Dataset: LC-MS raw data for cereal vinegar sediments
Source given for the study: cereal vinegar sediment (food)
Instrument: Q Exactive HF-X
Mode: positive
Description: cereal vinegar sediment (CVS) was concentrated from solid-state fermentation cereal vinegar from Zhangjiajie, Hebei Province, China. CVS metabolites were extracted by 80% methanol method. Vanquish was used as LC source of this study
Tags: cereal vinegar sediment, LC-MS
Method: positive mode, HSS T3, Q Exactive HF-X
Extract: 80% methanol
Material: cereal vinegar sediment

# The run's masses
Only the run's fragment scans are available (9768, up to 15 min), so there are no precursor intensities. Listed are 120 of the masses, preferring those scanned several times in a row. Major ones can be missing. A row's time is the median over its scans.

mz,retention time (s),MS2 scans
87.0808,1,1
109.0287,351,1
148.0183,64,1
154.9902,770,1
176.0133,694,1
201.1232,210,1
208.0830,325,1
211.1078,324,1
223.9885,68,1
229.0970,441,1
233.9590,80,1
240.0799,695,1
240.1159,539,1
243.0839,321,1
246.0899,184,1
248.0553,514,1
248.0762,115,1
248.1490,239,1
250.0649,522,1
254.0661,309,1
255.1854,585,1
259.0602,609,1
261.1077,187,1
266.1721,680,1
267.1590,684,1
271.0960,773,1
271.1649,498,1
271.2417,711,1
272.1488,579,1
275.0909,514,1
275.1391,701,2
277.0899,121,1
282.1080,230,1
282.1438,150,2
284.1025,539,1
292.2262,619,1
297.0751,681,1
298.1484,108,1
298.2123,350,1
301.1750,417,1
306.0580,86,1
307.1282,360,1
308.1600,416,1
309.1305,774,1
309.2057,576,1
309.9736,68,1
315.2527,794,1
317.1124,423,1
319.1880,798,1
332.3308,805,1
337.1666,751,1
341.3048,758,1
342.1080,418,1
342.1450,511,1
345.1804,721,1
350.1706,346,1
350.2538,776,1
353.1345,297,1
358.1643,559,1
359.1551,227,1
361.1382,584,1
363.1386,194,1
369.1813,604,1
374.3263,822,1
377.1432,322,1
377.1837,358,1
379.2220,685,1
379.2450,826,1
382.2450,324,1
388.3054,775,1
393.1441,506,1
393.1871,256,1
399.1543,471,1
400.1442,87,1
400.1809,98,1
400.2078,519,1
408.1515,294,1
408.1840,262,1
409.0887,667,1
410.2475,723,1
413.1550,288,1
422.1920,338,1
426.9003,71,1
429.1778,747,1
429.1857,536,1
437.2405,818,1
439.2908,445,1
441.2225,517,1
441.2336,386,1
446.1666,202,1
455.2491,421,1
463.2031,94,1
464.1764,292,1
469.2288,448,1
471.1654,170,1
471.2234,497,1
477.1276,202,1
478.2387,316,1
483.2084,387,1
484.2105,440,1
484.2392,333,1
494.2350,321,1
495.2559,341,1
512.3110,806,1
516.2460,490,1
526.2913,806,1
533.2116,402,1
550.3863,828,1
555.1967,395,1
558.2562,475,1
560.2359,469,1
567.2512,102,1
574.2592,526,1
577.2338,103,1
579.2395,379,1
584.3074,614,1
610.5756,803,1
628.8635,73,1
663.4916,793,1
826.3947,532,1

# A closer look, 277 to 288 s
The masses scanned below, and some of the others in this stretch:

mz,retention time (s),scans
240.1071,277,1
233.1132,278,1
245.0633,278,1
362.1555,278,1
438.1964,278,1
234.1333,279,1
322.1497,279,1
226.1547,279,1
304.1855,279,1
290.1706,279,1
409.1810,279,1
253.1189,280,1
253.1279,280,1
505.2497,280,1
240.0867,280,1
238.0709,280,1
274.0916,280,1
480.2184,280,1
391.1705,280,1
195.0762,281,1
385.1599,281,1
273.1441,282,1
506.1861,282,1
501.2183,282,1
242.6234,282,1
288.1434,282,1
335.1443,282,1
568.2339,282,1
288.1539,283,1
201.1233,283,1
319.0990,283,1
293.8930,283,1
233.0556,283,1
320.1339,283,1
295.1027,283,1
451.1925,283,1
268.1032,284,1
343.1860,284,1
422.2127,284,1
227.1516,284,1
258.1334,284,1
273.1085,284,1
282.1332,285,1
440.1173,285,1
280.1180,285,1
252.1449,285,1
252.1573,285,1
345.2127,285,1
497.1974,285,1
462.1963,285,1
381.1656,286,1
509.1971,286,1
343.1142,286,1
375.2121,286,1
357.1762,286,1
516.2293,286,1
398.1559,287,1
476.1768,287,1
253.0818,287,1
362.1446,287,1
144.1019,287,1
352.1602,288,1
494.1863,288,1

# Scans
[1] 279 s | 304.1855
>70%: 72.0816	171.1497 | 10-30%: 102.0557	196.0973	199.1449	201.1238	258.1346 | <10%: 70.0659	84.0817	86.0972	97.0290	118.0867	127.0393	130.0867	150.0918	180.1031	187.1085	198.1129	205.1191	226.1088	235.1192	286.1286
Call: Ion C13H26N3O5+, likely [M+H]+ of C13H25N3O5; structure open.
Peaks: 258.1346 C12H20NO5+ loss of CH6N2 | 226.1088 C11H16NO4+ | 205.1191 C8H17N2O4+ loss of C5H9NO | 201.1238 C9H17N2O3+ | 199.1449 C10H19N2O2+ | 198.1129 C10H16NO3+ | 196.0973 C10H14NO3+ | 187.1085 C8H15N2O3+ | 180.1031 C10H14NO2+ | 171.1497 C9H19N2O+ | 150.0918 C9H12NO+ | 130.0867 C6H12NO2+ | 127.0393 C6H7O3+ | 118.0867 C5H12NO2+ | 102.0557 C4H8NO2+ | 72.0816 C4H10N+ | 70.0659 C4H8N+

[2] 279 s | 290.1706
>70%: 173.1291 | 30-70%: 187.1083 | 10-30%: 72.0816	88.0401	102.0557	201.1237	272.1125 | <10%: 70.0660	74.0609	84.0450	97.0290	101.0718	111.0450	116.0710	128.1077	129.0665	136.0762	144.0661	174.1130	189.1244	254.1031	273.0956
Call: Ion formula probably C12H24N3O5+.
Peaks: 201.1237 C9H17N2O3+ loss of C3H7NO2 | 189.1244 C8H17N2O3+ | 187.1083 C8H15N2O3+ | 174.1130 C8H16NO3+ | 173.1291 C8H17N2O2+ | 144.0661 C6H10NO3+ | 136.0762 C8H10NO+ | 129.0665 C5H9N2O2+ | 116.0710 C5H10NO2+ | 111.0450 C6H7O2+ | 102.0557 C4H8NO2+ | 101.0718 C4H9N2O+ | 88.0401 C3H6NO2+ | 84.0450 C4H6NO+ | 74.0609 C3H8NO+ | 72.0816 C4H10N+
Possible structures for C12H23N3O5 [M+H]+ (probability): Thr-Val-Ala, CC(NC(=O)C(NC(=O)C(N)C(C)O)C(C)C)C(=O)O: 15% | Val-Thr-Ala, CC(NC(=O)C(NC(=O)C(N)C(C)C)C(C)O)C(=O)O: 5% | Ser-Leu-Ala, CC(C)CC(NC(=O)C(N)CO)C(=O)NC(C)C(=O)O: 4% | other: 76%

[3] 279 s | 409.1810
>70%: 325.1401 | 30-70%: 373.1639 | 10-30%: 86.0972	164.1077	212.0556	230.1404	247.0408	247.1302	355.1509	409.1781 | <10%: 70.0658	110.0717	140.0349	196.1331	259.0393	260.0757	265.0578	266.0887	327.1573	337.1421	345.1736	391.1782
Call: Ion C16H29N2O10+, likely [M+H]+ of C16H28N2O10; structure open. Likely class: Carboxylic acids and derivatives.
Peaks: 355.1509 C16H23N2O7+ loss of 3 H2O | 327.1573 C15H23N2O6+ | 325.1401 C15H21N2O6+ | 266.0887 C9H16NO8+ | 247.1302 C10H19N2O5+ | 230.1404 C11H20NO4+ | 212.0556 C9H10NO5+ | 196.1331 C11H18NO2+ | 164.1077 C10H14NO+ | 140.0349 C6H6NO3+ | 86.0972 C5H12N+ | 70.0658 C4H8N+
Possible structures for C16H28N2O10 [M+H]+ (probability): N-(1-deoxyfructos-1-yl)-isoleucyl-aspartate, CCC(C)C(NCC1(O)OCC(O)C(O)C1O)C(=O)NC(CC(=O)O)C(=O)O: 23% | CC(C)CC(NCC(=O)C(O)C(O)C(O)CO)C(=O)NC(CC(=O)O)C(=O)O (in silico): 4% | other: 73%

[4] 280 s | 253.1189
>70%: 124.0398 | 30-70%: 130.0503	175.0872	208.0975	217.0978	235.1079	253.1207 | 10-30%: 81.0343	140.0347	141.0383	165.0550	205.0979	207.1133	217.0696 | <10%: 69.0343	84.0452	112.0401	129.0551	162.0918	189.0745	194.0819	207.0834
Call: The ion is C12H17N2O4+.
Peaks: 253.1207 C12H17N2O4+ precursor | 235.1079 C12H15N2O3+ loss of H2O | 217.0978 C12H13N2O2+ loss of 2 H2O | 208.0975 C11H14NO3+ loss of CH3NO | 207.1133 C11H15N2O2+ loss of CH2O2 | 205.0979 C11H13N2O2+ loss of CH4O2 | 194.0819 C10H12NO3+ loss of C2H5NO | 175.0872 C10H11N2O+ loss of C2H6O3 | 165.0550 C9H9O3+ loss of C3H8N2O | 162.0918 C10H12NO+ loss of C2H5NO3 | 140.0347 C6H6NO3+ | 130.0503 C5H8NO3+ | 129.0551 C6H9O3+ | 124.0398 C6H6NO2+ | 112.0401 C5H6NO2+ | 84.0452 C4H6NO+ | 81.0343 C5H5O+ | 69.0343 C4H5O+

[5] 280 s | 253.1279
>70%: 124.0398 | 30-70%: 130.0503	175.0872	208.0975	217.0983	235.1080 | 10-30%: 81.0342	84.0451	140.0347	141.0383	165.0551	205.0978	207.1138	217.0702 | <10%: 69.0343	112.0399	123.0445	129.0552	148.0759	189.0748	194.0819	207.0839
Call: Fragments with one fitting formula: 148.0759 C9H10NO+, 130.0503 C5H8NO3+, 123.0445 C7H7O2+, 112.0399 C5H6NO2+, 84.0451 C4H6NO+, 81.0342 C5H5O+, 69.0343 C4H5O+.

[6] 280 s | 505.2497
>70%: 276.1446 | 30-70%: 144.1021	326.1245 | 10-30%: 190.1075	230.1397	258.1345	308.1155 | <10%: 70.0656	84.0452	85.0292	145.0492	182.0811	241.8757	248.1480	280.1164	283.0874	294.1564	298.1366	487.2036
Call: Fragments with one fitting formula: 144.1021 C7H14NO2+, 85.0292 C4H5O2+, 84.0452 C4H6NO+, 70.0656 C4H8N+.

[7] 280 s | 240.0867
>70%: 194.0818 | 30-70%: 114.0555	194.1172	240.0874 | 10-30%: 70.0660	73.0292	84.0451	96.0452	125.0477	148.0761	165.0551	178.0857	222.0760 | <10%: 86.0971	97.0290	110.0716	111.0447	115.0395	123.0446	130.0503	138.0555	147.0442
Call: Ion C11H14NO5+, likely [M+H]+ of C11H13NO5; structure open. Likely class: Carboxylic acids and derivatives.
Peaks: 240.0874 C11H14NO5+ precursor | 222.0760 C11H12NO4+ loss of H2O | 194.0818 C10H12NO3+ loss of CH2O2 | 165.0551 C9H9O3+ loss of C2H5NO2 | 148.0761 C9H10NO+ loss of C2H4O4 | 147.0442 C9H7O2+ loss of C2H7NO3 | 138.0555 C7H8NO2+ | 130.0503 C5H8NO3+ | 125.0477 C6H7NO2+• | 123.0446 C7H7O2+ | 115.0395 C5H7O3+ | 114.0555 C5H8NO2+ | 111.0447 C6H7O2+ | 97.0290 C5H5O2+ | 96.0452 C5H6NO+ | 84.0451 C4H6NO+ | 73.0292 C3H5O2+ | 70.0660 C4H8N+

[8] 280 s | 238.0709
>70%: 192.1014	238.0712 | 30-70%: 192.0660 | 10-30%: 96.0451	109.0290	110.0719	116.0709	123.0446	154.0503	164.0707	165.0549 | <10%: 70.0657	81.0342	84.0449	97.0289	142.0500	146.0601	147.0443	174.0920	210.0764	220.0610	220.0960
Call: Ion formula probably C11H12NO5+.
Peaks: 238.0712 C11H12NO5+ precursor | 220.0610 C11H10NO4+ loss of H2O | 210.0764 C10H12NO4+ loss of CO | 192.0660 C10H10NO3+ loss of CH2O2 | 165.0549 C9H9O3+ loss of C2H3NO2 | 164.0707 C9H10NO2+ loss of C2H2O3 | 154.0503 C7H8NO3+ loss of C4H4O2 | 147.0443 C9H7O2+ loss of C2H5NO3 | 146.0601 C9H8NO+ loss of C2H4O4 | 142.0500 C6H8NO3+ loss of C5H4O2 | 123.0446 C7H7O2+ | 109.0290 C6H5O2+ | 97.0289 C5H5O2+ | 96.0451 C5H6NO+ | 84.0449 C4H6NO+ | 81.0342 C5H5O+ | 70.0657 C4H8N+

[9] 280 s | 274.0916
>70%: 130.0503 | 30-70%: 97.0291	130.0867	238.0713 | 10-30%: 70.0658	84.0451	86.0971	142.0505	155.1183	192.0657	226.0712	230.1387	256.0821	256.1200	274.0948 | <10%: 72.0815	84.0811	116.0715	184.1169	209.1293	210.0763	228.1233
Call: The ion is C11H16NO7+.
Peaks: 274.0948 C11H16NO7+ precursor | 256.0821 C11H14NO6+ loss of H2O | 238.0713 C11H12NO5+ loss of 2 H2O | 226.0712 C10H12NO5+ loss of CH4O2 | 210.0763 C10H12NO4+ loss of CH2O2 + H2O | 192.0657 C10H10NO3+ | 142.0505 C6H8NO3+ | 130.0867 C6H12NO2+ | 130.0503 C5H8NO3+ | 116.0715 C5H10NO2+ | 97.0291 C5H5O2+ | 86.0971 C5H12N+ | 84.0811 C5H10N+ | 84.0451 C4H6NO+ | 72.0815 C4H10N+ | 70.0658 C4H8N+
Possible structures for C11H17NO8 [M+H-H2O]+ (probability): N-Fructosyl pyroglutamate, O=C(O)C1CCC(=O)N1CC1(O)OC(CO)C(O)C1O: 12% | O=C(O)C1CCC(=O)N1CC1(O)OCC(O)C(O)C1O: 7% | O=C(CN1C(=O)CCC1C(=O)O)C(O)C(O)C(O)CO: 4% | other: 77%

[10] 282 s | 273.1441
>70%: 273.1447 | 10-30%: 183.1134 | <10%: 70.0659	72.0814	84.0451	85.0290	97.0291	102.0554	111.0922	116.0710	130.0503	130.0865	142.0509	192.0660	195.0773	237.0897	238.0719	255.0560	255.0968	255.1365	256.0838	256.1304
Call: The ion is C12H21N2O5+.
Peaks: 273.1447 C12H21N2O5+ precursor | 195.0773 C9H11N2O3+ | 192.0660 C10H10NO3+ | 183.1134 C9H15N2O2+ loss of C3H6O3 | 142.0509 C6H8NO3+ | 130.0865 C6H12NO2+ | 130.0503 C5H8NO3+ | 116.0710 C5H10NO2+ | 111.0922 C6H11N2+ | 102.0554 C4H8NO2+ | 97.0291 C5H5O2+ | 85.0290 C4H5O2+ | 84.0451 C4H6NO+ | 72.0814 C4H10N+ | 70.0659 C4H8N+

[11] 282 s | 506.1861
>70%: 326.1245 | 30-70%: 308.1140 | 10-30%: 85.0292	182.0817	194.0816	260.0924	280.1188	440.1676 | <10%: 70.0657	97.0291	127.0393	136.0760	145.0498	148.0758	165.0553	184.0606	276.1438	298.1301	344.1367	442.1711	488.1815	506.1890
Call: The ion is C21H32NO13+.
Peaks: 506.1890 C21H32NO13+ precursor | 326.1245 C15H20NO7+ | 308.1140 C15H18NO6+ | 298.1301 C14H20NO6+ | 280.1188 C14H18NO5+ | 260.0924 C14H14NO4+ | 194.0816 C10H12NO3+ | 184.0606 C8H10NO4+ | 182.0817 C9H12NO3+ | 165.0553 C9H9O3+ | 148.0758 C9H10NO+ | 145.0498 C6H9O4+ | 136.0760 C8H10NO+ | 127.0393 C6H7O3+ | 97.0291 C5H5O2+ | 85.0292 C4H5O2+ | 70.0657 C4H8N+

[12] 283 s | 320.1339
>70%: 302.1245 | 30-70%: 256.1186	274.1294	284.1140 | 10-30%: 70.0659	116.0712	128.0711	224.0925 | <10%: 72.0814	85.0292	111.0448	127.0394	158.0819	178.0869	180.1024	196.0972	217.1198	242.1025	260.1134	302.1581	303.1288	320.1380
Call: The ion is C13H22NO8+. Likely class: Carboxylic acids and derivatives.
Peaks: 320.1380 C13H22NO8+ precursor | 302.1245 C13H20NO7+ loss of H2O | 284.1140 C13H18NO6+ loss of 2 H2O | 274.1294 C12H20NO6+ loss of CH2O2 | 260.1134 C11H18NO6+ loss of C2H4O2 | 256.1186 C12H18NO5+ loss of CH2O2 + H2O | 242.1025 C11H16NO5+ loss of C2H6O3 | 224.0925 C11H14NO4+ | 196.0972 C10H14NO3+ | 178.0869 C10H12NO2+ | 158.0819 C7H12NO3+ | 128.0711 C6H10NO2+ | 127.0394 C6H7O3+ | 116.0712 C5H10NO2+ | 111.0448 C6H7O2+ | 85.0292 C4H5O2+ | 70.0659 C4H8N+

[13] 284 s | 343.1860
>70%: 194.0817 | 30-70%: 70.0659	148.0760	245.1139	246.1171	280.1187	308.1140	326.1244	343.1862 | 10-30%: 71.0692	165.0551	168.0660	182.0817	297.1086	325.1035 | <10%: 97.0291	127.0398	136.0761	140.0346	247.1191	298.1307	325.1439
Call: Fragments with one fitting formula: 168.0660 C8H10NO3+, 140.0346 C6H6NO3+, 136.0761 C8H10NO+, 127.0398 C6H7O3+, 97.0291 C5H5O2+, 70.0659 C4H8N+.

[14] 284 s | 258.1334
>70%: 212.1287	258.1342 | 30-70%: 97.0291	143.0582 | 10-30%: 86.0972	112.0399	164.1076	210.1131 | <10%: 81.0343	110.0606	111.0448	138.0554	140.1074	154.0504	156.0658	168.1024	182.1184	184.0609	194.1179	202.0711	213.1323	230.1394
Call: The ion is C12H20NO5+. Likely class: Carboxylic acids and derivatives.
Peaks: 258.1342 C12H20NO5+ precursor | 212.1287 C11H18NO3+ loss of CH2O2 | 210.1131 C11H16NO3+ loss of CH4O2 | 202.0711 C8H12NO5+ loss of C4H8 | 194.1179 C11H16NO2+ loss of CH2O2 + H2O | 184.0609 C8H10NO4+ loss of C4H10O | 182.1184 C10H16NO2+ loss of C2H4O3 | 168.1024 C9H14NO2+ loss of C3H6O3 | 164.1076 C10H14NO+ loss of C2H6O4 | 156.0658 C7H10NO3+ | 138.0554 C7H8NO2+ | 112.0399 C5H6NO2+ | 97.0291 C5H5O2+ | 86.0972 C5H12N+ | 81.0343 C5H5O+

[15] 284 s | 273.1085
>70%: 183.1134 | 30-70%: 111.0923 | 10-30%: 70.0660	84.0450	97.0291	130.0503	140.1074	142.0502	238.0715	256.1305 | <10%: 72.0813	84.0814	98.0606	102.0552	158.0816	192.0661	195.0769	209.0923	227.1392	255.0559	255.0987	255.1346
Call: The ion is C11H17N2O6+. Likely class: Carboxylic acids and derivatives.
Peaks: 255.0987 C11H15N2O5+ loss of H2O | 238.0715 C11H12NO5+ loss of H2O + NH3 | 209.0923 C10H13N2O3+ loss of CH2O2 + H2O | 195.0769 C9H11N2O3+ loss of C2H6O3 | 192.0661 C10H10NO3+ | 183.1134 C9H15N2O2+ loss of C2H2O4 | 158.0816 C7H12NO3+ | 142.0502 C6H8NO3+ | 140.1074 C8H14NO+ | 130.0503 C5H8NO3+ | 111.0923 C6H11N2+ | 102.0552 C4H8NO2+ | 98.0606 C5H8NO+ | 97.0291 C5H5O2+ | 84.0814 C5H10N+ | 84.0450 C4H6NO+ | 72.0813 C4H10N+ | 70.0660 C4H8N+

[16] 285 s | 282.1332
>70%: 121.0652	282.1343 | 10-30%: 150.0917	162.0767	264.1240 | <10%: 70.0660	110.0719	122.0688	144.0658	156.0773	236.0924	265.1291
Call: The ion is C14H20NO5+.
Peaks: 282.1343 C14H20NO5+ precursor | 264.1240 C14H18NO4+ loss of H2O | 236.0924 C12H14NO4+ loss of C2H6O | 162.0767 C6H12NO4+ | 150.0917 C9H12NO+ | 144.0658 C6H10NO3+ | 121.0652 C8H9O+

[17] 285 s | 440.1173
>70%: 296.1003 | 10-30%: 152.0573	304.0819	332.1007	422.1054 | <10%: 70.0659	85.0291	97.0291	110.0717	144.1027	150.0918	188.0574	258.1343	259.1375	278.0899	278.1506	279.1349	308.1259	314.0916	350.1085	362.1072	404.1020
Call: Ranked ion formulas (unconfirmed): C18H19N5NaO7+ 0.31. Fragments with one fitting formula: 144.1027 C7H14NO2+, 110.0717 C5H8N3+, 97.0291 C5H5O2+, 85.0291 C4H5O2+, 70.0659 C4H8N+.

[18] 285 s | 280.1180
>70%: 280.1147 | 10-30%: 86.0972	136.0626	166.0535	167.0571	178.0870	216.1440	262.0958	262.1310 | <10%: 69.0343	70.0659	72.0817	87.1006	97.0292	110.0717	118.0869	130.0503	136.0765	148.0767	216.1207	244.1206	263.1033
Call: Mass differences fit C5H8O4 to 148.0767. Fragments with one fitting formula: 167.0571 C6H7N4O2+, 136.0765 C8H10NO+, 136.0626 C5H6N5+, 130.0503 C5H8NO3+, 118.0869 C5H12NO2+, 110.0717 C5H8N3+, 97.0292 C5H5O2+, 86.0972 C5H12N+, 70.0659 C4H8N+, 69.0343 C4H5O+.

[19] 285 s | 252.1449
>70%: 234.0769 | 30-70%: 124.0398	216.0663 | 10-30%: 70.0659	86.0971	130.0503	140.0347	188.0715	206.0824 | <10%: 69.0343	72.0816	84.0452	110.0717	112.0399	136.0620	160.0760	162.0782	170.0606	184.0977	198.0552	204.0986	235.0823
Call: Ion formula probably C10H22NO6+. This ion alone may not settle the call.

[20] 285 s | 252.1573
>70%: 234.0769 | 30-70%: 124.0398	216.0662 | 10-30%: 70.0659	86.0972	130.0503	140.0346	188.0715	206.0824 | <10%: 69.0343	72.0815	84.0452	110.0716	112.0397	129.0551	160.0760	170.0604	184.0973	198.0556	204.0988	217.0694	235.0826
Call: Fragments with one fitting formula: 130.0503 C5H8NO3+, 86.0972 C5H12N+, 72.0815 C4H10N+, 70.0659 C4H8N+.

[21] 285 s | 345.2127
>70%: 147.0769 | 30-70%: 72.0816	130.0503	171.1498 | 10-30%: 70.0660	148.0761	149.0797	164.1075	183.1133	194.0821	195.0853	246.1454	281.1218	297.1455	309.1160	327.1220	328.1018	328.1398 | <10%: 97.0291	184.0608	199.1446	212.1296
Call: Ion formula probably C15H29N4O5+. This ion alone may not settle the call.
Peaks: 246.1454 C10H20N3O4+ loss of C5H9NO | 212.1296 C11H18NO3+ | 199.1446 C10H19N2O2+ | 184.0608 C8H10NO4+ | 183.1133 C9H15N2O2+ | 171.1498 C9H19N2O+ | 164.1075 C10H14NO+ | 148.0761 C9H10NO+ | 147.0769 C5H11N2O3+ | 130.0503 C5H8NO3+ | 97.0291 C5H5O2+ | 72.0816 C4H10N+ | 70.0660 C4H8N+

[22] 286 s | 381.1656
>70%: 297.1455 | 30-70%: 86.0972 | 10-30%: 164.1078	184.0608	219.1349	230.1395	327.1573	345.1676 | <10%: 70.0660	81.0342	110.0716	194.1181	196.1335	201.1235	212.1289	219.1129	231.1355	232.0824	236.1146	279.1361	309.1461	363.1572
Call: Ranked ion formulas (unconfirmed): C18H25N2O7+ 0.87. If right, neutral C18H24N2O7, [M+H]+. Assuming C18H25N2O7+: fragments: 363.1572 C18H23N2O6+, 327.1573 C15H23N2O6+, 309.1461 C15H21N2O5+, 297.1455 C14H21N2O5+, 231.1355 C10H19N2O4+, 230.1395 C11H20NO4+, 219.1349 C9H19N2O4+, 212.1289 C11H18NO3+, 196.1335 C11H18NO2+, 194.1181 C11H16NO2+, 184.0608 C8H10NO4+, 164.1078 C10H14NO+, 86.0972 C5H12N+, 70.0660 C4H8N+.

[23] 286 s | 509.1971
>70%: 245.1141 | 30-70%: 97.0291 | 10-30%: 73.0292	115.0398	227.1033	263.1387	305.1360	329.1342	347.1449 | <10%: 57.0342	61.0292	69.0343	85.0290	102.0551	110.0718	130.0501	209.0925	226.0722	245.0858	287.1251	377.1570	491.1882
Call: Ion formula probably C20H33N2O13+.
Peaks: 491.1882 C20H31N2O12+ loss of H2O | 377.1570 C15H25N2O9+ | 305.1360 C12H21N2O7+ | 287.1251 C12H19N2O6+ | 245.1141 C10H17N2O5+ | 227.1033 C10H15N2O4+ | 226.0722 C10H12NO5+ | 130.0501 C5H8NO3+ | 115.0398 C5H7O3+ | 97.0291 C5H5O2+ | 85.0290 C4H5O2+ | 73.0292 C3H5O2+ | 69.0343 C4H5O+ | 61.0292 C2H5O2+ | 57.0342 C3H5O+

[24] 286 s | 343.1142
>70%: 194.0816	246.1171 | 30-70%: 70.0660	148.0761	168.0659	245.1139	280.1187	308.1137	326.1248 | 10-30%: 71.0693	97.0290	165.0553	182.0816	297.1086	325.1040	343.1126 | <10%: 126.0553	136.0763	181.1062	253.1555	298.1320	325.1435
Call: Ion formula probably C14H19N2O8+. This ion alone may not settle the call.
Peaks: 343.1126 C14H19N2O8+ precursor | 325.1040 C14H17N2O7+ loss of H2O | 297.1086 C13H17N2O6+ loss of CH2O2 | 245.1139 C10H17N2O5+ loss of C4H2O3 | 194.0816 C10H12NO3+ | 182.0816 C9H12NO3+ | 168.0659 C8H10NO3+ | 165.0553 C9H9O3+ | 148.0761 C9H10NO+ | 136.0763 C8H10NO+ | 126.0553 C6H8NO2+ | 97.0290 C5H5O2+ | 70.0660 C4H8N+

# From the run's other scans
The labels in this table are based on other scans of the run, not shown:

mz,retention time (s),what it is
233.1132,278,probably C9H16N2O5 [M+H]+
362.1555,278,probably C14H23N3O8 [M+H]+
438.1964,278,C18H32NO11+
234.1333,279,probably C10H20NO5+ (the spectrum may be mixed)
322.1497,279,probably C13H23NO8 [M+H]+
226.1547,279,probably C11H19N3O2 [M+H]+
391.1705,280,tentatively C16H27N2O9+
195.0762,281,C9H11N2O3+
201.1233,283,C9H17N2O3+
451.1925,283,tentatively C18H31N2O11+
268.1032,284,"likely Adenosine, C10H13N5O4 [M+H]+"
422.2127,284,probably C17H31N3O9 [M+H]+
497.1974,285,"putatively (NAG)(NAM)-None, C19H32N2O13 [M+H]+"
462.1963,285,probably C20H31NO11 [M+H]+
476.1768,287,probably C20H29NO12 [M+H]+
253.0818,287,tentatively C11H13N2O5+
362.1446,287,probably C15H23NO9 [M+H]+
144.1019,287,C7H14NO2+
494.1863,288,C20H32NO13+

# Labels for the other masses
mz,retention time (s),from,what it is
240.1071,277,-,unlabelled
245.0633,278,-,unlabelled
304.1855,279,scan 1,probably C13H25N3O5 [M+H]+
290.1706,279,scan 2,tentatively C12H24N3O5+
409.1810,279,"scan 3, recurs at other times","probably C16H28N2O10 [M+H]+ (perhaps background, or a peak's tail)"
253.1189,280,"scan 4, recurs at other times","C12H17N2O4+ (perhaps background, or a peak's tail)"
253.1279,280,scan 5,unlabelled
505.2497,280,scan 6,unlabelled
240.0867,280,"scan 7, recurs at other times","probably C11H13NO5 [M+H]+ (perhaps background, or a peak's tail)"
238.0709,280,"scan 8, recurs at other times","tentatively C11H12NO5+ (perhaps background, or a peak's tail)"
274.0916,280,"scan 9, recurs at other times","C11H16NO7+ (perhaps background, or a peak's tail)"
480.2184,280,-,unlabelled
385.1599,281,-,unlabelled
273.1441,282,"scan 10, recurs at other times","C12H21N2O5+ (perhaps background, or a peak's tail)"
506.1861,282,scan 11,C21H32NO13+
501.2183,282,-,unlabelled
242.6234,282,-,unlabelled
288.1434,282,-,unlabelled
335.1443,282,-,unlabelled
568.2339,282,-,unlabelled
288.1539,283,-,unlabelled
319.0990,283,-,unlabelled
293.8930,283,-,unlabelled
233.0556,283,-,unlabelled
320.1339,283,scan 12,C13H22NO8+
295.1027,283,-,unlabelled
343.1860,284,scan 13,unlabelled
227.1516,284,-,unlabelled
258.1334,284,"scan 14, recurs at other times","C12H20NO5+ (perhaps background, or a peak's tail)"
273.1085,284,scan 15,C11H17N2O6+
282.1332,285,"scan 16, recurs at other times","C14H20NO5+ (perhaps background, or a peak's tail)"
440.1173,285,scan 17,unlabelled
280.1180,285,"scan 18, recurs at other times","unlabelled (perhaps background, or a peak's tail)"
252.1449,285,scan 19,tentatively C10H22NO6+
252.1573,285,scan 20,unlabelled
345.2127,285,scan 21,tentatively C15H29N4O5+
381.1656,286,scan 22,unlabelled
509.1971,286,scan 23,tentatively C20H33N2O13+
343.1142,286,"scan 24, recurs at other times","tentatively C14H19N2O8+ (perhaps background, or a peak's tail)"
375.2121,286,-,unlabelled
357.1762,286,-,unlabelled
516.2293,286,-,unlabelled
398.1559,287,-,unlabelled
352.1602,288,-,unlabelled